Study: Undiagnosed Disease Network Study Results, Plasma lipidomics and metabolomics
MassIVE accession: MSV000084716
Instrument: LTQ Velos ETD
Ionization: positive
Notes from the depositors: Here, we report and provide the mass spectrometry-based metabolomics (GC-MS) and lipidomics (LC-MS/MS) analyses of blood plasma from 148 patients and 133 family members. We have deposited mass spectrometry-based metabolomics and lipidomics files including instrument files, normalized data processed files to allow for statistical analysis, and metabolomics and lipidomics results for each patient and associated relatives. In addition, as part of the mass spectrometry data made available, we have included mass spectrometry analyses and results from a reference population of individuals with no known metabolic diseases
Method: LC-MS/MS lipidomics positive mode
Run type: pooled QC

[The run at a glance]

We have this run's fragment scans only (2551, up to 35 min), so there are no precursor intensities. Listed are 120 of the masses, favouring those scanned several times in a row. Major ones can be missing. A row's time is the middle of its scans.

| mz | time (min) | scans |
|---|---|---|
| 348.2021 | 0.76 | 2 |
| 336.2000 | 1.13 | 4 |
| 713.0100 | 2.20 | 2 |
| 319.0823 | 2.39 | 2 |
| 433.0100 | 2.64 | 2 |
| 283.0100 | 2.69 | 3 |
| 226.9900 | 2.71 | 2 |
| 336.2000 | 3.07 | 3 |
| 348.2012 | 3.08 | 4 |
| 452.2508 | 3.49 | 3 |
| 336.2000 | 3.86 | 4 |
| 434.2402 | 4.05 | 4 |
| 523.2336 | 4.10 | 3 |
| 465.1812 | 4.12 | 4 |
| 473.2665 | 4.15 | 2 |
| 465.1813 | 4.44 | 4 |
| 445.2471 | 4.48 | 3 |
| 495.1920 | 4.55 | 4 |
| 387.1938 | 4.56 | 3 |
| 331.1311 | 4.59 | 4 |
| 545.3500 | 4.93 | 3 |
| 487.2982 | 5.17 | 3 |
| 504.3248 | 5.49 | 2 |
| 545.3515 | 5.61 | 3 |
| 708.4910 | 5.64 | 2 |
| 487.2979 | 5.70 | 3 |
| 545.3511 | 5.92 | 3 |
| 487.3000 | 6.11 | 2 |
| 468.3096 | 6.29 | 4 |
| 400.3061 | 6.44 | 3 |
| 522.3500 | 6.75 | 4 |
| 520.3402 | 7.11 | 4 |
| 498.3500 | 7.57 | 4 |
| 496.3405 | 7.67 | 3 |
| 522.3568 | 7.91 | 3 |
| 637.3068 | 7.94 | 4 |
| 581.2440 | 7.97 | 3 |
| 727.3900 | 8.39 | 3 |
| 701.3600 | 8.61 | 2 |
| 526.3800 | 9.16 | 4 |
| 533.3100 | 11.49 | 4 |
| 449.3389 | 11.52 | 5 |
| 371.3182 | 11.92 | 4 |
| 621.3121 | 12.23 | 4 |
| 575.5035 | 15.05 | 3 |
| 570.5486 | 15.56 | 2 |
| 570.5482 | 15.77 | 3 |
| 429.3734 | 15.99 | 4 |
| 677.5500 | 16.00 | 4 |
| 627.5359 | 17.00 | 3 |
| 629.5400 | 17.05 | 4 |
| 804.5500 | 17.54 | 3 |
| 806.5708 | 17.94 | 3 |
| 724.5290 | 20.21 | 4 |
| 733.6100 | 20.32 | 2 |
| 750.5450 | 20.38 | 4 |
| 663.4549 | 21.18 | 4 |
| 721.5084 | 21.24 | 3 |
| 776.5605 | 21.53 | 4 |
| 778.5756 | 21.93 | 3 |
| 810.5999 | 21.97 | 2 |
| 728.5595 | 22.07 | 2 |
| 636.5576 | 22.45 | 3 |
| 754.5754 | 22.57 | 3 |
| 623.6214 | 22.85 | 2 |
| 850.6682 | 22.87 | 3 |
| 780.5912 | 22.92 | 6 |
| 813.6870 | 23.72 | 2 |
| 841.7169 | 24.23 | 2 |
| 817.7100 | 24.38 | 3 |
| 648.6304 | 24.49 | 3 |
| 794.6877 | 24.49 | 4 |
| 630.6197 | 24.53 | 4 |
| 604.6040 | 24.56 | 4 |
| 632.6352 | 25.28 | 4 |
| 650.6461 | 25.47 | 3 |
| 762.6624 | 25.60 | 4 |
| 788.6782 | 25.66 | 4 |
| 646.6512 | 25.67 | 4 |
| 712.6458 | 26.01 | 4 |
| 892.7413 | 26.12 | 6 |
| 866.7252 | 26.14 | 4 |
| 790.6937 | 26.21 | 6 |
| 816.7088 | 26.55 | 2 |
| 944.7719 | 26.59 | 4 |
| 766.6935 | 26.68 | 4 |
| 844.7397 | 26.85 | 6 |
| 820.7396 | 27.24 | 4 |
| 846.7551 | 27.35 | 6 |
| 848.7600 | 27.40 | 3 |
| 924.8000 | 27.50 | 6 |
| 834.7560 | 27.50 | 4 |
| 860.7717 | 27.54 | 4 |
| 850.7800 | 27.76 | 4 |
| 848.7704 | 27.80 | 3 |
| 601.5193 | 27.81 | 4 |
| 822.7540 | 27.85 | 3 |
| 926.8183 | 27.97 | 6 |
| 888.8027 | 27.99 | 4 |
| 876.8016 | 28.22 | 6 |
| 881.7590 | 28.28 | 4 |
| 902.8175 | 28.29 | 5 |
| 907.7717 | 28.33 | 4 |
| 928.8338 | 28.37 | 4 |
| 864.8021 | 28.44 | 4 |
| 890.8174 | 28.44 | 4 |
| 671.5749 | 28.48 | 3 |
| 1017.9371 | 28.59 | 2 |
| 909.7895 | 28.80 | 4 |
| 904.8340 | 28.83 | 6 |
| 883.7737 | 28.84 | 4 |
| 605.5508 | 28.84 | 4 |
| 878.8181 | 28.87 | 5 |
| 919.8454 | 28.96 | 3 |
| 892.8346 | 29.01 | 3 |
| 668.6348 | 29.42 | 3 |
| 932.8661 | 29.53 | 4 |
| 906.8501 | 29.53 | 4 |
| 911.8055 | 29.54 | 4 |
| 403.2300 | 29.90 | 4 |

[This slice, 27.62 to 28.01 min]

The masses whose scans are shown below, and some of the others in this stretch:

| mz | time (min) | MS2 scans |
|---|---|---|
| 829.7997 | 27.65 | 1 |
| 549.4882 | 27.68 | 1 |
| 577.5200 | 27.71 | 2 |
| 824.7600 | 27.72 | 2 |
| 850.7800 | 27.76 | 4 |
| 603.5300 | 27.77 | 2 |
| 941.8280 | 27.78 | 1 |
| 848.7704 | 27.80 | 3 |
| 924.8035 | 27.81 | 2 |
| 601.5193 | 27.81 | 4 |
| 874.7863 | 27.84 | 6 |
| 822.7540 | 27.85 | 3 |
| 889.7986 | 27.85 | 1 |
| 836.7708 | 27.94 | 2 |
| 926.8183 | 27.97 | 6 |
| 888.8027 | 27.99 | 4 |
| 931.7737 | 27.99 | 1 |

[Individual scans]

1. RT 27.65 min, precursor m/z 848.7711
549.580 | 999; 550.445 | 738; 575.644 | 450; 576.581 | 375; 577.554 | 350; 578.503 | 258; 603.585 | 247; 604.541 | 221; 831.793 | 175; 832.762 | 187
The ion is C53H102NO6+. A better scan would help confirm this.

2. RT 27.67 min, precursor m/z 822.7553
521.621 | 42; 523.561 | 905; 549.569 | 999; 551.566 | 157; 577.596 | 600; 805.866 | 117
The ion is C51H100NO6+. A better scan would help confirm this.

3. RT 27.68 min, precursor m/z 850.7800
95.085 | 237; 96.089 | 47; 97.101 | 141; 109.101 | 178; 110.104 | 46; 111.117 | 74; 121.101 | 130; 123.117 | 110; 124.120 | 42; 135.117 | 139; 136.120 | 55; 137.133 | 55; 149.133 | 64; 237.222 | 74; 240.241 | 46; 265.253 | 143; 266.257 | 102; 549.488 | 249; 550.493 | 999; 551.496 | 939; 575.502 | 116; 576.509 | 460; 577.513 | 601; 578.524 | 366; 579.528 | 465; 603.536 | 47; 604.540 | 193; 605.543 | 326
Tentative composition C53H102NO6+. What was isolated is the M+2 isotope of that ion.

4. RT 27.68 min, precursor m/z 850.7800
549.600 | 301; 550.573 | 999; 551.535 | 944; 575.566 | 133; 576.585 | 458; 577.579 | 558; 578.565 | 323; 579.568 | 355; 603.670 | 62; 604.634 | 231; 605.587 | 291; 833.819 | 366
Tentative composition C53H102NO6+. What was isolated is the M+2 isotope of that ion.

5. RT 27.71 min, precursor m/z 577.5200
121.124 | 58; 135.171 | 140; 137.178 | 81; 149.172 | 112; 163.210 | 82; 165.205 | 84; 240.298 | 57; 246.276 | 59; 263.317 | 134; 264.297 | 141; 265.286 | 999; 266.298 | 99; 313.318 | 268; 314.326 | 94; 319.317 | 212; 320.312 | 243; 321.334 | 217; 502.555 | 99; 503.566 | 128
Tentative composition C37H69O4+. A better scan would help confirm this.

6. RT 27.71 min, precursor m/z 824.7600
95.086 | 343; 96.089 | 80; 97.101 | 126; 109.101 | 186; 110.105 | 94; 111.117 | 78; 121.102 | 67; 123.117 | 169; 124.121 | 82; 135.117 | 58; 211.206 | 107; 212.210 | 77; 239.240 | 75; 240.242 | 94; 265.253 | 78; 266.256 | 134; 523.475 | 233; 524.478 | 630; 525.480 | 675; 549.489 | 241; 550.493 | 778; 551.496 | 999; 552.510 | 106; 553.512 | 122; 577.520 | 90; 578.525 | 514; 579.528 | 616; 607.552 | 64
Tentative composition C51H100NO6+. What was isolated is the M+2 isotope of that ion.

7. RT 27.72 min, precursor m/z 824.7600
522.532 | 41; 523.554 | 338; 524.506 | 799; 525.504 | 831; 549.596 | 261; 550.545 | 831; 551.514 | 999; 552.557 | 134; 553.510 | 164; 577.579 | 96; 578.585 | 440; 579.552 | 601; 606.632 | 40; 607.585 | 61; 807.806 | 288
Tentative composition C51H100NO6+. What was isolated is the M+2 isotope of that ion.

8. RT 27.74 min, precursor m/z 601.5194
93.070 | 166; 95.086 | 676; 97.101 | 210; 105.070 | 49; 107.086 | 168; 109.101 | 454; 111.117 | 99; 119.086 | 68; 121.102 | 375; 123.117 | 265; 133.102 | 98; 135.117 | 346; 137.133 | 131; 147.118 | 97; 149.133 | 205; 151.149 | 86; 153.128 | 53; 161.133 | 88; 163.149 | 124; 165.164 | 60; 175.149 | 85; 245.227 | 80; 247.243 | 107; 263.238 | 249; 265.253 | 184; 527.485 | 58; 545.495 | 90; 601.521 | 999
Tentative composition C39H69O4+. Confidence 0.85.
Annotated peaks:
  93.070 C7H9+
  95.086 C7H11+
  97.101 C7H13+
  105.070 C8H9+
  107.086 C8H11+
  109.101 C8H13+
  111.117 C8H15+
  119.086 C9H11+
  121.102 C9H13+
  123.117 C9H15+
  133.102 C10H13+
  135.117 C10H15+
  137.133 C10H17+
  147.118 C11H15+
  149.133 C11H17+
  151.149 C11H19+
  153.128 C10H17O+
  161.133 C12H17+
  163.149 C12H19+
  165.164 C12H21+
  175.149 C13H19+
  245.227 C18H29+
  247.243 C18H31+
  263.238 C18H31O+
  265.253 C18H33O+
  527.485 C36H63O2+ (C3H6O2 lost)
  545.495 C36H65O3+ (C3H4O lost)
  601.521 C39H69O4+ (precursor)

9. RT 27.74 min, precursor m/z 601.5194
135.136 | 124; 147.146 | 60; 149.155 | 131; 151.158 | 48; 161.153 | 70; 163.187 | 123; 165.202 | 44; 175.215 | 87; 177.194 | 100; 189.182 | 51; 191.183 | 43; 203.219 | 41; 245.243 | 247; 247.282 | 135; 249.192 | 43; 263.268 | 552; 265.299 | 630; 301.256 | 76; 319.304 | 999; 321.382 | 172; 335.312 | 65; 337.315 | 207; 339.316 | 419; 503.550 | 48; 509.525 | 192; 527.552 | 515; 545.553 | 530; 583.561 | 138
Tentative composition C39H69O4+.

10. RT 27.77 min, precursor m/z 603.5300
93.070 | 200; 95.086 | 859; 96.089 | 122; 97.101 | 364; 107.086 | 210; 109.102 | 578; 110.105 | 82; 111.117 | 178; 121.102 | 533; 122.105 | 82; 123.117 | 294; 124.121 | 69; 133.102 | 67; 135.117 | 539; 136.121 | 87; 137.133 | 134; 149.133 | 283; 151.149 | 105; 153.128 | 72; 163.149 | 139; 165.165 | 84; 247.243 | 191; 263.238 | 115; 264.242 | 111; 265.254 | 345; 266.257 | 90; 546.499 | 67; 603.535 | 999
By mass alone: 165.165 C12H21+, 163.149 C12H19+, 153.128 C10H17O+, 151.149 C11H19+, 149.133 C11H17+, 137.133 C10H17+, 135.117 C10H15+, 133.102 C10H13+, 123.117 C9H15+, 121.102 C9H13+, 111.117 C8H15+, 109.102 C8H13+, 107.086 C8H11+, 97.101 C7H13+, 95.086 C7H11+, 93.070 C7H9+. Candidate ion formulas, none certain: C34H71N2O6+ 0.42. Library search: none.

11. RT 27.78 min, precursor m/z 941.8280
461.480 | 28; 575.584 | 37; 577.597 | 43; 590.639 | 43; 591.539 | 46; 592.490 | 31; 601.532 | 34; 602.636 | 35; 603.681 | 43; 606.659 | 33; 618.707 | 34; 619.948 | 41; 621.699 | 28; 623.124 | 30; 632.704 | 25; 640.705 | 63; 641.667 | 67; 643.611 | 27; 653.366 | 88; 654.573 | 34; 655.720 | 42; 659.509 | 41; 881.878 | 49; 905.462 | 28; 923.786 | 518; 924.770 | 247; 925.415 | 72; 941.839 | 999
The ion is C59H109N2O6+. Another ion of the same compound would help confirm this.

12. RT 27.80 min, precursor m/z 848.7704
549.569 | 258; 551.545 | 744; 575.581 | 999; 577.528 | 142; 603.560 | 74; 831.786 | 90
The ion is C53H102NO6+. A better scan would help confirm this.

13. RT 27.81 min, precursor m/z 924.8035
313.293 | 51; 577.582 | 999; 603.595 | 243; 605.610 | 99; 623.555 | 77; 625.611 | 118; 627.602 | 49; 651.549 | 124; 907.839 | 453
Tentative composition C59H106NO6+. A better scan would help confirm this. Confidence 0.84.

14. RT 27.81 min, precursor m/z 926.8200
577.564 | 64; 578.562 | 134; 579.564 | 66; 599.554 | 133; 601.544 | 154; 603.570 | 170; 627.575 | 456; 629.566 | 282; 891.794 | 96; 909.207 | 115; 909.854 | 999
The ion is C59H108NO6+. A better scan would help confirm this.

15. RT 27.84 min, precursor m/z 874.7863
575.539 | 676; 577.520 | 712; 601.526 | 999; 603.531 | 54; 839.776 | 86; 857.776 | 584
Tentative composition C55H104NO6+.

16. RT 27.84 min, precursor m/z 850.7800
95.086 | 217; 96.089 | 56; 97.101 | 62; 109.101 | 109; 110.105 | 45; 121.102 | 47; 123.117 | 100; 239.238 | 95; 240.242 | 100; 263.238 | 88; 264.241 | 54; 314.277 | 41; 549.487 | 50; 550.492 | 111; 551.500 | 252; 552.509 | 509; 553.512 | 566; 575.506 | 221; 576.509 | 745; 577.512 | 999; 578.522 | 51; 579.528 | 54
The ion is C53H102NO6+. What was isolated is the M+2 isotope of that ion.

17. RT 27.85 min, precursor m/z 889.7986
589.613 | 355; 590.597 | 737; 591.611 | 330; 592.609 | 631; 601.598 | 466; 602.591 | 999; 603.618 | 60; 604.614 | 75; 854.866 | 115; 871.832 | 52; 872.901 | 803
Tentative composition C55H105N2O6+. Another ion of the same compound would help confirm this.

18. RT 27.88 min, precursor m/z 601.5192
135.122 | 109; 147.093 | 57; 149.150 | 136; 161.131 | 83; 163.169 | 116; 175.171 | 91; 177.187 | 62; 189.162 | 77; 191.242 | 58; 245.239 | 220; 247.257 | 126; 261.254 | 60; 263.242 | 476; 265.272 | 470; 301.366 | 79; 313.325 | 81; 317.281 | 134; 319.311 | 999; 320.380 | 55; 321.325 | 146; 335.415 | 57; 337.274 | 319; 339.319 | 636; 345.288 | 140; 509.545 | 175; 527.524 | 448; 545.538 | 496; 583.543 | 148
Tentative composition C39H69O4+.

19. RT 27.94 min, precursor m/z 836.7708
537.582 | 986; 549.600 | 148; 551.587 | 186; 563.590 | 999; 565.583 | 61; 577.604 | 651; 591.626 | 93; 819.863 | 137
The ion is C52H102NO6+. A better scan would help confirm this.

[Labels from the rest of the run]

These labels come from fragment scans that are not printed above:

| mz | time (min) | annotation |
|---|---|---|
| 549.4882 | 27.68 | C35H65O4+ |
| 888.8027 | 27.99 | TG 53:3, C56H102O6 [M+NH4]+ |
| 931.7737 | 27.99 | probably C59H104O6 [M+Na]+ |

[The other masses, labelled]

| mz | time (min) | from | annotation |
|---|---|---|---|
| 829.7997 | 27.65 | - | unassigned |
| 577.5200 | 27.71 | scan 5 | tentatively C37H69O4+ |
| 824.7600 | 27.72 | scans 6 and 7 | perhaps an isotope peak of C51H100NO6+ |
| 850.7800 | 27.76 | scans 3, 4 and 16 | perhaps an isotope peak of C53H102NO6+ |
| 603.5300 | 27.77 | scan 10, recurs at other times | unassigned (perhaps background, or a peak's tail) |
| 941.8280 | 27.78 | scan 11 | probably C59H109N2O6+ |
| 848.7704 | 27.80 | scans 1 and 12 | probably C53H102NO6+ |
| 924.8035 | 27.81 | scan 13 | tentatively C59H106NO6+ |
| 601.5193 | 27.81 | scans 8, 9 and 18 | tentatively C39H69O4+ |
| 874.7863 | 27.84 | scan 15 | tentatively C55H104NO6+ |
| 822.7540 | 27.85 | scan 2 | probably C51H100NO6+ |
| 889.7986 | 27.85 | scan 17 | tentatively C55H105N2O6+ |
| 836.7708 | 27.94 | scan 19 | probably C52H102NO6+ |
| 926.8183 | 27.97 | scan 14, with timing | probably [M+NH4]+ of the molecule that gives 931.7737 (C59H104O6) |

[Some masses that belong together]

- At 27.99 min, 2 masses probably come from one molecule, C59H104O6: 931.7737 [M+Na]+ and 926.8183 [M+NH4]+.